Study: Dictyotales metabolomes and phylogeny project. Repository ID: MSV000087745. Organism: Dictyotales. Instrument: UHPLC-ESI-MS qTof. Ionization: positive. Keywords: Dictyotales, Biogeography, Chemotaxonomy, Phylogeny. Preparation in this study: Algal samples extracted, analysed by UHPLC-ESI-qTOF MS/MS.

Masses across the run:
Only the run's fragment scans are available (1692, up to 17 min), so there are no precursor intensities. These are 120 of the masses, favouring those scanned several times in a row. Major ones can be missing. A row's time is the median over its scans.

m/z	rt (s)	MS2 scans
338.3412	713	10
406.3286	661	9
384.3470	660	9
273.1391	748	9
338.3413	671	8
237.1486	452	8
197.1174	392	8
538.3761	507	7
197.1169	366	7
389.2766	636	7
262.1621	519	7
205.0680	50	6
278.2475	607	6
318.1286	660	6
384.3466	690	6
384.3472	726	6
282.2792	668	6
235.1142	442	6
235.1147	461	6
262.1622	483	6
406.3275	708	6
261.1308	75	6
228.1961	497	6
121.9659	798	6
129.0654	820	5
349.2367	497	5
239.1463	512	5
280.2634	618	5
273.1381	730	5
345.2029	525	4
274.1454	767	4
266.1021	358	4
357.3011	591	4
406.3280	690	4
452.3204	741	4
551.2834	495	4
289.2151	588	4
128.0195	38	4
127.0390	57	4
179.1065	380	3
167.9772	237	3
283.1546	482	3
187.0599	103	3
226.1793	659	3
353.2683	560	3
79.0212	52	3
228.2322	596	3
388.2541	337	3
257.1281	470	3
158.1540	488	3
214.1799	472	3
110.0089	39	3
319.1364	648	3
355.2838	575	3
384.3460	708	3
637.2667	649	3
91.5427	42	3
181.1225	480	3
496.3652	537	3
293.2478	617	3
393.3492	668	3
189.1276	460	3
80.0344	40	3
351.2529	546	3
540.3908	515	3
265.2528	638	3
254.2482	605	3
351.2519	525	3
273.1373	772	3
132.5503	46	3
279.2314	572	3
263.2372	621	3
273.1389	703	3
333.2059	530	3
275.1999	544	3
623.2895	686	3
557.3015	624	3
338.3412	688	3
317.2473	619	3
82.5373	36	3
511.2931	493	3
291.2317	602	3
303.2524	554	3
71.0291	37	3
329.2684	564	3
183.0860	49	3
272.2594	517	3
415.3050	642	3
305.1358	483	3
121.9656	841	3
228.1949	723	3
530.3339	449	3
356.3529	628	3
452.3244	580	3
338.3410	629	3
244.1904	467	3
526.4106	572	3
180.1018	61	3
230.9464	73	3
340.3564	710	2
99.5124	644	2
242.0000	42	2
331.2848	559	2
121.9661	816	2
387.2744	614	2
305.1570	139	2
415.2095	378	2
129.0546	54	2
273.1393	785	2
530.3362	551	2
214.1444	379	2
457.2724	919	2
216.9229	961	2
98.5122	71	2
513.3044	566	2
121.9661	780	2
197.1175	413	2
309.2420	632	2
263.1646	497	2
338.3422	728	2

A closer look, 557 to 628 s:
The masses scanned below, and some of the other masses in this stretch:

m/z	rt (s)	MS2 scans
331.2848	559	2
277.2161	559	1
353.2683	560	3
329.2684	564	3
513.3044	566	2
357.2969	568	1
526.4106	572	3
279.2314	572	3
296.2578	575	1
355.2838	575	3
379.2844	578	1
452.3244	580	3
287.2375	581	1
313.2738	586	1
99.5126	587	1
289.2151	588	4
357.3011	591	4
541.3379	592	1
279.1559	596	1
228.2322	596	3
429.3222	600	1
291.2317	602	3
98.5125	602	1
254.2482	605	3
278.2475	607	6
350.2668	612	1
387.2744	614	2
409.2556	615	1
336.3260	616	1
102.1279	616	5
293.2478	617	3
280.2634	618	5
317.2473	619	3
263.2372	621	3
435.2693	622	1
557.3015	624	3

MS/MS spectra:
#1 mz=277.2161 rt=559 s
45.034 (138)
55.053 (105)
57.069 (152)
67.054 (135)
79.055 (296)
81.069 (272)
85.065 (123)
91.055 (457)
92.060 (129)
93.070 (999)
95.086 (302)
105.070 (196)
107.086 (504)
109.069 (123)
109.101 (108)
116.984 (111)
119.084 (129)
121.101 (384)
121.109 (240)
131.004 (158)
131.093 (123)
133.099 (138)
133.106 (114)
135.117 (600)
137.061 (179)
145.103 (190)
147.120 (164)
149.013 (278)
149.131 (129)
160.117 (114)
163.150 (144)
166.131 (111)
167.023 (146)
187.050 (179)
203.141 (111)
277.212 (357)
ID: The ion is C18H29O2+. Estimated probability 0.99.
Annotated peaks:
  45.034 C2H5O+
  57.069 C4H9+
  67.054 C5H7+
  79.055 C6H7+
  81.069 C6H9+
  85.065 C5H9O+
  91.055 C7H7+
  93.070 C7H9+
  95.086 C7H11+
  105.070 C8H9+
  107.086 C8H11+
  109.101 C8H13+
  121.101 C9H13+
  135.117 C10H15+
  149.131 C11H17+

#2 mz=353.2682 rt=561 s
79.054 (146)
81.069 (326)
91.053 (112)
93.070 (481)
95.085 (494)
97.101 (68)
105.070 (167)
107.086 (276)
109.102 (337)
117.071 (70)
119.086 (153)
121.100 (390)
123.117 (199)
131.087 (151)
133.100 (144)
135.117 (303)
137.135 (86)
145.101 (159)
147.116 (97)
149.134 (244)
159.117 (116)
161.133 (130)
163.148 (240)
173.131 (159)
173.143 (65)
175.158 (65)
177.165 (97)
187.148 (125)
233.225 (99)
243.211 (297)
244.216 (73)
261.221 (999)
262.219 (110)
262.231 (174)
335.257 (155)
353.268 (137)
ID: The ion is C21H37O4+. Estimated probability 1.00. Likely class: Fatty Acyls.
Annotated peaks:
  79.054 C6H7+
  81.069 C6H9+
  91.053 C7H7+
  93.070 C7H9+
  95.085 C7H11+
  97.101 C7H13+
  105.070 C8H9+
  107.086 C8H11+
  109.102 C8H13+
  117.071 C9H9+
  119.086 C9H11+
  121.100 C9H13+
  123.117 C9H15+
  135.117 C10H15+
  145.101 C11H13+
  147.116 C11H15+
  159.117 C12H15+
  161.133 C12H17+
  163.148 C12H19+
  173.131 C13H17+
  187.148 C14H19+
  243.211 C18H27+
  261.221 C18H29O+ (C3H8O3 lost)
  335.257 C21H35O3+ (H2O lost)
  353.268 C21H37O4+ precursor

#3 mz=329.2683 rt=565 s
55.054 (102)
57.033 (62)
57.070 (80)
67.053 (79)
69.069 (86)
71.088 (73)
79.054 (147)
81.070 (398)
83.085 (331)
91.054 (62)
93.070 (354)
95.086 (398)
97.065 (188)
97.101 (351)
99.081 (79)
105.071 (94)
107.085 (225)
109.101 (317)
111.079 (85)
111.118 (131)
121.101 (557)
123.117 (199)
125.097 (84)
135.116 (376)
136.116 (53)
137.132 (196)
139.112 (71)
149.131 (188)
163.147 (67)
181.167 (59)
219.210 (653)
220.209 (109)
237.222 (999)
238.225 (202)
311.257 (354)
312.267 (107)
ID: Ion C19H37O4+, likely [M+H]+ of C19H36O4; structure open. Estimated probability 0.98. Likely class: Glycerolipids.
Annotated peaks:
  55.054 C4H7+
  57.033 C3H5O+
  57.070 C4H9+
  67.053 C5H7+
  69.069 C5H9+
  79.054 C6H7+
  81.070 C6H9+
  83.085 C6H11+
  91.054 C7H7+
  93.070 C7H9+
  95.086 C7H11+
  97.065 C6H9O+
  97.101 C7H13+
  99.081 C6H11O+
  107.085 C8H11+
  109.101 C8H13+
  121.101 C9H13+
  123.117 C9H15+
  135.116 C10H15+
  137.132 C10H17+
  139.112 C9H15O+
  163.147 C12H19+
  219.210 C16H27+
  237.222 C16H29O+ (C3H8O3 lost)
  311.257 C19H35O3+ (H2O lost)

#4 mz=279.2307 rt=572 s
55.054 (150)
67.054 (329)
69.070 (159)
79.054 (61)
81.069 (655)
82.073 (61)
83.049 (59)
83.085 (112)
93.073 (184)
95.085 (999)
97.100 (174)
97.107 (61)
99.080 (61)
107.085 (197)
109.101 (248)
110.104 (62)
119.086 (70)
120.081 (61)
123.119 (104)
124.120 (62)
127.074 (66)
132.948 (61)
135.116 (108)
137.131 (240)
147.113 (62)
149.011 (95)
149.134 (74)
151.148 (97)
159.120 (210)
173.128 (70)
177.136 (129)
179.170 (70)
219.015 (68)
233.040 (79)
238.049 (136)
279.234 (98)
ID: The ion is C18H31O2+. Estimated probability 1.00.
Annotated peaks:
  55.054 C4H7+
  67.054 C5H7+
  69.070 C5H9+
  79.054 C6H7+
  81.069 C6H9+
  83.049 C5H7O+
  83.085 C6H11+
  95.085 C7H11+
  97.100 C7H13+
  99.080 C6H11O+
  107.085 C8H11+
  109.101 C8H13+
  119.086 C9H11+
  135.116 C10H15+
  151.148 C11H19+
  279.234 C18H31O2+ precursor

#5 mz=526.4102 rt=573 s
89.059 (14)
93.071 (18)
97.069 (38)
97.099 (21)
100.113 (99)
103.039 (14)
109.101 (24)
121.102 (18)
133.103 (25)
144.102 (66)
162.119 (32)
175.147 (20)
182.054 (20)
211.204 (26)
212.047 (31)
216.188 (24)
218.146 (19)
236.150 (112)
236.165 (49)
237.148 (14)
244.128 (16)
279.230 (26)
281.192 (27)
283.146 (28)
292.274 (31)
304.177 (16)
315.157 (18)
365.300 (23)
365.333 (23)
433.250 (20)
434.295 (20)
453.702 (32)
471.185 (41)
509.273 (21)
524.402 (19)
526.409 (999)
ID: [M+H]+ of LDGTS 20:2, C30H55NO6 (rule-based lipid annotation).
Annotated peaks:
  100.113 C6H14N+
  103.039 C4H7O3+
  109.101 C8H13+
  144.102 C7H14NO2+
  175.147 C13H19+
  216.188 C16H24+•
  236.150 C10H22NO5+
  236.165 C14H22NO2+
  237.148 C14H21O3+
  304.177 C14H26NO6+
  526.409 C30H56NO6+ precursor

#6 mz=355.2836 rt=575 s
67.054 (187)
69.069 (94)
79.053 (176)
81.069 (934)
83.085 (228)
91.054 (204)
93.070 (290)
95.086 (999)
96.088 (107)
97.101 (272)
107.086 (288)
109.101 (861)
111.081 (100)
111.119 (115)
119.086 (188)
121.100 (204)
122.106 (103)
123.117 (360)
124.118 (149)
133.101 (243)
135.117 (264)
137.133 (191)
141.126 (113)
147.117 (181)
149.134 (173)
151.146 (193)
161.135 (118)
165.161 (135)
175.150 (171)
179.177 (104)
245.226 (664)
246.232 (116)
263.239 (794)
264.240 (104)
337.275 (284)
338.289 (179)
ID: The ion is C21H39O4+. Estimated probability 1.00.
Annotated peaks:
  67.054 C5H7+
  69.069 C5H9+
  79.053 C6H7+
  81.069 C6H9+
  83.085 C6H11+
  91.054 C7H7+
  93.070 C7H9+
  95.086 C7H11+
  97.101 C7H13+
  107.086 C8H11+
  109.101 C8H13+
  111.081 C7H11O+
  119.086 C9H11+
  121.100 C9H13+
  123.117 C9H15+
  133.101 C10H13+
  135.117 C10H15+
  137.133 C10H17+
  147.117 C11H15+
  245.226 C18H29+
  337.275 C21H37O3+ (H2O lost)

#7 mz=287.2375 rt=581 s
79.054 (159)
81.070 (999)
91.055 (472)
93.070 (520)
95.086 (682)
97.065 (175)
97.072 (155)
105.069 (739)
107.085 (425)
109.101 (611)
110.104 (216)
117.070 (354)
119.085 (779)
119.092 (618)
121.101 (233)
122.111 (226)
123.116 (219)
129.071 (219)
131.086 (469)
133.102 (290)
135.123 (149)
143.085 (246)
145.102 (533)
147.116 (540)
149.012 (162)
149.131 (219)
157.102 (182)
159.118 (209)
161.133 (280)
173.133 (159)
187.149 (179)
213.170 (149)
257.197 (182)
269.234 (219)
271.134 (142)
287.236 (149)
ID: The ion is C20H31O+. Estimated probability 1.00.
Annotated peaks:
  79.054 C6H7+
  81.070 C6H9+
  91.055 C7H7+
  93.070 C7H9+
  95.086 C7H11+
  97.065 C6H9O+
  105.069 C8H9+
  107.085 C8H11+
  109.101 C8H13+
  117.070 C9H9+
  119.085 C9H11+
  121.101 C9H13+
  123.116 C9H15+
  129.071 C10H9+
  131.086 C10H11+
  133.102 C10H13+
  143.085 C11H11+
  145.102 C11H13+
  147.116 C11H15+
  157.102 C12H13+
  159.118 C12H15+
  161.133 C12H17+
  173.133 C13H17+
  187.149 C14H19+
  287.236 C20H31O+ precursor

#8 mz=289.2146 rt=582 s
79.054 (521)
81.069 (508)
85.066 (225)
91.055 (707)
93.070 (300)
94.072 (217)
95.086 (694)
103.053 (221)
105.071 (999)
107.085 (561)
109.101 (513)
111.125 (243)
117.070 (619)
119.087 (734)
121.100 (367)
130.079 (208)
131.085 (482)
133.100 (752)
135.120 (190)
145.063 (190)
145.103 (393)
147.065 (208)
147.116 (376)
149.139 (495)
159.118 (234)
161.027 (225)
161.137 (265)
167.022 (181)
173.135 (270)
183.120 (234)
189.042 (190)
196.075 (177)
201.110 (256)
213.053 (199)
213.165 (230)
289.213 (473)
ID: Ion formula probably C19H29O2+. Estimated probability 0.87.
Annotated peaks:
  79.054 C6H7+
  81.069 C6H9+
  85.066 C5H9O+
  91.055 C7H7+
  93.070 C7H9+
  95.086 C7H11+
  103.053 C8H7+
  105.071 C8H9+
  107.085 C8H11+
  109.101 C8H13+
  117.070 C9H9+
  130.079 C10H10+•
  131.085 C10H11+
  133.100 C10H13+
  147.116 C11H15+
  289.213 C19H29O2+ precursor

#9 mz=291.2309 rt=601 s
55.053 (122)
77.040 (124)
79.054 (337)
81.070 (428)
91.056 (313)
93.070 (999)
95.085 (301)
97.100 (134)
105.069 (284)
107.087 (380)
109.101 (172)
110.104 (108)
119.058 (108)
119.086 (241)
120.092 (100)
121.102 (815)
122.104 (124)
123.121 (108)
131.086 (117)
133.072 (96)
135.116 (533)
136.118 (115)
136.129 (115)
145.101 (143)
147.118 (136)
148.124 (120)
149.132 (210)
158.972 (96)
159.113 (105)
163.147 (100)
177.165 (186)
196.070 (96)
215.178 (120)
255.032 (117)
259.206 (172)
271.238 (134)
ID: The ion is C19H31O2+. Estimated probability 1.00. Likely class: Fatty Acyls.
Annotated peaks:
  79.054 C6H7+
  81.070 C6H9+
  93.070 C7H9+
  95.085 C7H11+
  105.069 C8H9+
  109.101 C8H13+
  119.086 C9H11+
  121.102 C9H13+
  131.086 C10H11+
  135.116 C10H15+
  145.101 C11H13+
  147.118 C11H15+
  148.124 C11H16+•
  149.132 C11H17+
  259.206 C18H27O+ (CH4O lost)

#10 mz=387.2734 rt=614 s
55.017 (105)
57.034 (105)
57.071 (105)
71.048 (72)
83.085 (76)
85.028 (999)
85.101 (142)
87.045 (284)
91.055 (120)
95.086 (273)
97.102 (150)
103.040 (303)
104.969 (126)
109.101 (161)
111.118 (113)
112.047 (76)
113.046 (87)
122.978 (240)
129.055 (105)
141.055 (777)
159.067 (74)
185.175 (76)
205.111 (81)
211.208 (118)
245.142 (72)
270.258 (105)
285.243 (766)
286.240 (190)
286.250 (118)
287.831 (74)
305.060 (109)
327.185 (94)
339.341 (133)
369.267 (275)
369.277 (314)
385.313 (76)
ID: The ion is C21H39O6+. Estimated probability 0.93.
Annotated peaks:
  55.017 C3H3O+
  57.034 C3H5O+
  57.071 C4H9+
  71.048 C4H7O+
  83.085 C6H11+
  85.028 C4H5O2+
  85.101 C6H13+
  87.045 C4H7O2+
  91.055 C7H7+
  95.086 C7H11+
  97.102 C7H13+
  103.040 C4H7O3+
  109.101 C8H13+
  129.055 C6H9O3+
  141.055 C7H9O3+
  285.243 C17H33O3+

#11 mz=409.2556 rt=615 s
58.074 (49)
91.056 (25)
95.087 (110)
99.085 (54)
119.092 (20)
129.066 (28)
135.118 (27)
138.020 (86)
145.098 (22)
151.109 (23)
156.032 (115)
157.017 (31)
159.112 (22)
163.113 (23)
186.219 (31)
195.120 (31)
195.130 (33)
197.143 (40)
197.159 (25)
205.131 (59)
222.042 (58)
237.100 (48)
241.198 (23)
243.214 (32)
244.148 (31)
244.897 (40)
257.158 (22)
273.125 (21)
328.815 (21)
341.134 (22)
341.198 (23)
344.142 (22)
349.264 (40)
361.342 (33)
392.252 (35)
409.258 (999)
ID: The ion is C21H38NaO6+. Another ion of the same compound would help confirm this.

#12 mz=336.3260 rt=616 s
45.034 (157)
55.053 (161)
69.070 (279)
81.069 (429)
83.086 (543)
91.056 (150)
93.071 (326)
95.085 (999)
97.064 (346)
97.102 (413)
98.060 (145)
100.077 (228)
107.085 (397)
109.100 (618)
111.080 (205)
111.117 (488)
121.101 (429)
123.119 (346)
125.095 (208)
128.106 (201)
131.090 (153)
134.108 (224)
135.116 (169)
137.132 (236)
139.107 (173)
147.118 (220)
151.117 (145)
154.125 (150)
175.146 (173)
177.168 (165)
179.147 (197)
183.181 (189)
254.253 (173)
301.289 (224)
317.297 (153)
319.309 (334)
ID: The ion is C22H42NO+. Estimated probability 0.91.
Annotated peaks:
  45.034 C2H5O+
  55.053 C4H7+
  69.070 C5H9+
  81.069 C6H9+
  83.086 C6H11+
  95.085 C7H11+
  97.102 C7H13+
  98.060 C5H8NO+
  107.085 C8H11+
  109.100 C8H13+
  111.080 C7H11O+
  111.117 C8H15+
  121.101 C9H13+
  125.095 C8H13O+
  128.106 C7H14NO+
  135.116 C10H15+
  137.132 C10H17+
  147.118 C11H15+
  301.289 C22H37+ (H2O + NH3 lost)

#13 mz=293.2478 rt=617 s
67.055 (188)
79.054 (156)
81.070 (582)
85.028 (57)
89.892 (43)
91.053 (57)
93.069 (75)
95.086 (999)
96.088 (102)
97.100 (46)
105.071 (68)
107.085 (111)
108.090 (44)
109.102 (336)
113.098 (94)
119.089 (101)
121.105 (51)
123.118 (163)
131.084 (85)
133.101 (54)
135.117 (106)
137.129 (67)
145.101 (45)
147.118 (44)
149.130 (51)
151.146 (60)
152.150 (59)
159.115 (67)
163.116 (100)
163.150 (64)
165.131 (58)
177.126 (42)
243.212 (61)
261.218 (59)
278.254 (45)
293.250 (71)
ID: The ion is C19H33O2+. This scan alone may not settle the call. Estimated probability 0.96.
Annotated peaks:
  79.054 C6H7+
  81.070 C6H9+
  85.028 C4H5O2+
  91.053 C7H7+
  93.069 C7H9+
  95.086 C7H11+
  107.085 C8H11+
  109.102 C8H13+
  133.101 C10H13+
  135.117 C10H15+
  145.101 C11H13+
  147.118 C11H15+
  293.250 C19H33O2+ precursor

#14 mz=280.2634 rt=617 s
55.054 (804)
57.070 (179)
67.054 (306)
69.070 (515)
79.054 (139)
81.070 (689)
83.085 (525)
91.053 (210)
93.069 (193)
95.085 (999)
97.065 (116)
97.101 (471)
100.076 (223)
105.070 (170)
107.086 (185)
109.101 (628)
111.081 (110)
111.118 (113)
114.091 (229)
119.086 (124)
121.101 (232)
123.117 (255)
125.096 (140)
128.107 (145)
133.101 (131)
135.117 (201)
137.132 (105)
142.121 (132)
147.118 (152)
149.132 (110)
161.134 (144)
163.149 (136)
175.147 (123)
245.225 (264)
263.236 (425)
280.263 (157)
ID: Tentatively the lipid FA 18:2 amide (C18H33NO, [M+H]+). Estimated probability 0.66.
Annotated peaks:
  55.054 C4H7+
  57.070 C4H9+
  67.054 C5H7+
  69.070 C5H9+
  79.054 C6H7+
  81.070 C6H9+
  83.085 C6H11+
  91.053 C7H7+
  93.069 C7H9+
  95.085 C7H11+
  97.065 C6H9O+
  97.101 C7H13+
  100.076 C5H10NO+
  105.070 C8H9+
  107.086 C8H11+
  109.101 C8H13+
  111.081 C7H11O+
  111.118 C8H15+
  114.091 C6H12NO+
  119.086 C9H11+
  121.101 C9H13+
  123.117 C9H15+
  125.096 C8H13O+
  128.107 C7H14NO+
  133.101 C10H13+
  135.117 C10H15+
  137.132 C10H17+
  149.132 C11H17+
  245.225 C18H29+ (H2O + NH3 lost)
  263.236 C18H31O+ (NH3 lost)
  280.263 C18H34NO+ precursor

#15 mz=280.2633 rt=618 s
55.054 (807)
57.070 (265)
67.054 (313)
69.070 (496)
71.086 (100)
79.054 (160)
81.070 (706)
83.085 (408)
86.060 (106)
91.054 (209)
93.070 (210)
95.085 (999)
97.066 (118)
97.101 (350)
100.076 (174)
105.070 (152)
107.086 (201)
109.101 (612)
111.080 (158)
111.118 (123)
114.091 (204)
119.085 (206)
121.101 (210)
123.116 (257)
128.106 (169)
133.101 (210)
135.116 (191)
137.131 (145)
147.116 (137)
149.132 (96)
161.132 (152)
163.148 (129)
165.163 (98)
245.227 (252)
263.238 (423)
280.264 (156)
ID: Tentatively the lipid FA 18:2 amide (C18H33NO, [M+H]+). Estimated probability 0.66.
Annotated peaks:
  55.054 C4H7+
  57.070 C4H9+
  67.054 C5H7+
  69.070 C5H9+
  71.086 C5H11+
  79.054 C6H7+
  81.070 C6H9+
  83.085 C6H11+
  86.060 C4H8NO+
  91.054 C7H7+
  93.070 C7H9+
  95.085 C7H11+
  97.066 C6H9O+
  97.101 C7H13+
  100.076 C5H10NO+
  105.070 C8H9+
  107.086 C8H11+
  109.101 C8H13+
  111.080 C7H11O+
  111.118 C8H15+
  114.091 C6H12NO+
  119.085 C9H11+
  121.101 C9H13+
  123.116 C9H15+
  128.106 C7H14NO+
  133.101 C10H13+
  135.116 C10H15+
  147.116 C11H15+
  149.132 C11H17+
  163.148 C12H19+
  165.163 C12H21+
  245.227 C18H29+ (H2O + NH3 lost)
  263.238 C18H31O+ (NH3 lost)
  280.264 C18H34NO+ precursor

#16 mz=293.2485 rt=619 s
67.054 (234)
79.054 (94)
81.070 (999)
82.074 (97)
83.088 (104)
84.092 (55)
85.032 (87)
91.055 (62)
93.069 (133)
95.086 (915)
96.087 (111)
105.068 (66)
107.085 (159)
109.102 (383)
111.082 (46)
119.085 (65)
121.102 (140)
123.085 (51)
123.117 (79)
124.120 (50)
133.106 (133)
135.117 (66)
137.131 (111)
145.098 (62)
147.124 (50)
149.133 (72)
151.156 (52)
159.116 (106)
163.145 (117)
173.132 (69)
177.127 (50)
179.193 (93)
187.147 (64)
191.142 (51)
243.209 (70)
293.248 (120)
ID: Tentatively the lipid FA 18:3 methyl ester (C19H32O2, [M+H]+). Estimated probability 0.57.
Annotated peaks:
  67.054 C5H7+
  79.054 C6H7+
  81.070 C6H9+
  91.055 C7H7+
  93.069 C7H9+
  95.086 C7H11+
  107.085 C8H11+
  109.102 C8H13+
  119.085 C9H11+
  121.102 C9H13+
  123.117 C9H15+
  135.117 C10H15+
  149.133 C11H17+
  177.127 C12H17O+
  243.209 C18H27+
  293.248 C19H33O2+ precursor

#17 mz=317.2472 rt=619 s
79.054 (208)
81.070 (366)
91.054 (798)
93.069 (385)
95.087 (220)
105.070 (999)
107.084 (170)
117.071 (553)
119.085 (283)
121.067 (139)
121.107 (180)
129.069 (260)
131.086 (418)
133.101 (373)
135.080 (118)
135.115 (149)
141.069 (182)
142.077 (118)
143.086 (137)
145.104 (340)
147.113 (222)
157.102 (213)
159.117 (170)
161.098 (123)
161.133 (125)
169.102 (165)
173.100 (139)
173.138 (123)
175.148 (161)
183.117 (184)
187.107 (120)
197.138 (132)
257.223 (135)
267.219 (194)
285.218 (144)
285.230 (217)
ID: The ion is C21H33O2+. Estimated probability 1.00.
Annotated peaks:
  79.054 C6H7+
  81.070 C6H9+
  91.054 C7H7+
  93.069 C7H9+
  105.070 C8H9+
  119.085 C9H11+
  129.069 C10H9+
  131.086 C10H11+
  133.101 C10H13+
  135.080 C9H11O+
  142.077 C11H10+•
  143.086 C11H11+
  159.117 C12H15+
  161.133 C12H17+
  169.102 C13H13+
  175.148 C13H19+

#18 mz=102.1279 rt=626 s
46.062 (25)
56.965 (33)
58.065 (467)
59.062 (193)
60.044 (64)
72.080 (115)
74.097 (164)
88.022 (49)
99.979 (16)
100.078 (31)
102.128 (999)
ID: Tentatively Triethylamine, CCN(CC)CC (C6H15N, [M+H]+). Estimated probability 0.63. Likely class: Organonitrogen compounds. This scan alone may not settle the call.
Annotated peaks:
  58.065 C3H8N+ (C3H8 lost)
  72.080 C4H10N+ (C2H6 lost)
  74.097 C4H12N+ (C2H4 lost)
  102.128 C6H16N+ precursor
Chance of each structure for C6H15N [M+H]+:
  Triethylamine, CCN(CC)CC 63%
  something else 37%

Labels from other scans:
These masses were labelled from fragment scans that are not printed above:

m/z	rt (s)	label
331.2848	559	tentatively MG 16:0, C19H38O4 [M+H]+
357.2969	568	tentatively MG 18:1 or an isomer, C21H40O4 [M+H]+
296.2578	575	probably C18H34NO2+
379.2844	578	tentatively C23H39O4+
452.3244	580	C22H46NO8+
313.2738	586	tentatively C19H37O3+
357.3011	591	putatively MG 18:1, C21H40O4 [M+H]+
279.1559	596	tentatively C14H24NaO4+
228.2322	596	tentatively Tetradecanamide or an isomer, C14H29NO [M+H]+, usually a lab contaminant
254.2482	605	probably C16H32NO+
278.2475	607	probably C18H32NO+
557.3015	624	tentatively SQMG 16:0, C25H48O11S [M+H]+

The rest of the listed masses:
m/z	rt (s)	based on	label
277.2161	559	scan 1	C18H29O2+
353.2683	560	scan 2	C21H37O4+
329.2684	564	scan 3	probably C19H36O4 [M+H]+
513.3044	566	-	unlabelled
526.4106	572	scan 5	LDGTS 20:2, C30H55NO6 [M+H]+
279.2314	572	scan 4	C18H31O2+
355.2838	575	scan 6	C21H39O4+
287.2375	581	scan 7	C20H31O+
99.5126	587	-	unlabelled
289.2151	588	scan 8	tentatively C19H29O2+
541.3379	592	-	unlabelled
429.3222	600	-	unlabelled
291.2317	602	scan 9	C19H31O2+
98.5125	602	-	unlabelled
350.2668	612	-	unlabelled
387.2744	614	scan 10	C21H39O6+
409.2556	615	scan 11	probably C21H38NaO6+
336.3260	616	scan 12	C22H42NO+
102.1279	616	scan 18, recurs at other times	tentatively Triethylamine, C6H15N [M+H]+, usually a lab contaminant (perhaps background, or a peak's tail)
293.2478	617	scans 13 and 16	tentatively FA 18:3 methyl ester, C19H32O2 [M+H]+
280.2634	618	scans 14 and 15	tentatively FA 18:2 amide, C18H33NO [M+H]+
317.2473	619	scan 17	C21H33O2+
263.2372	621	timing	probably [M+H-NH3]+ of the molecule that gives 280.2634 (tentatively FA 18:2 amide)
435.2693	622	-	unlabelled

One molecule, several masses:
- At 618 s, 2 masses probably come from one molecule, tentatively FA 18:2 amide (C18H33NO): 280.2634 [M+H]+ and 263.2372 [M+H-NH3]+.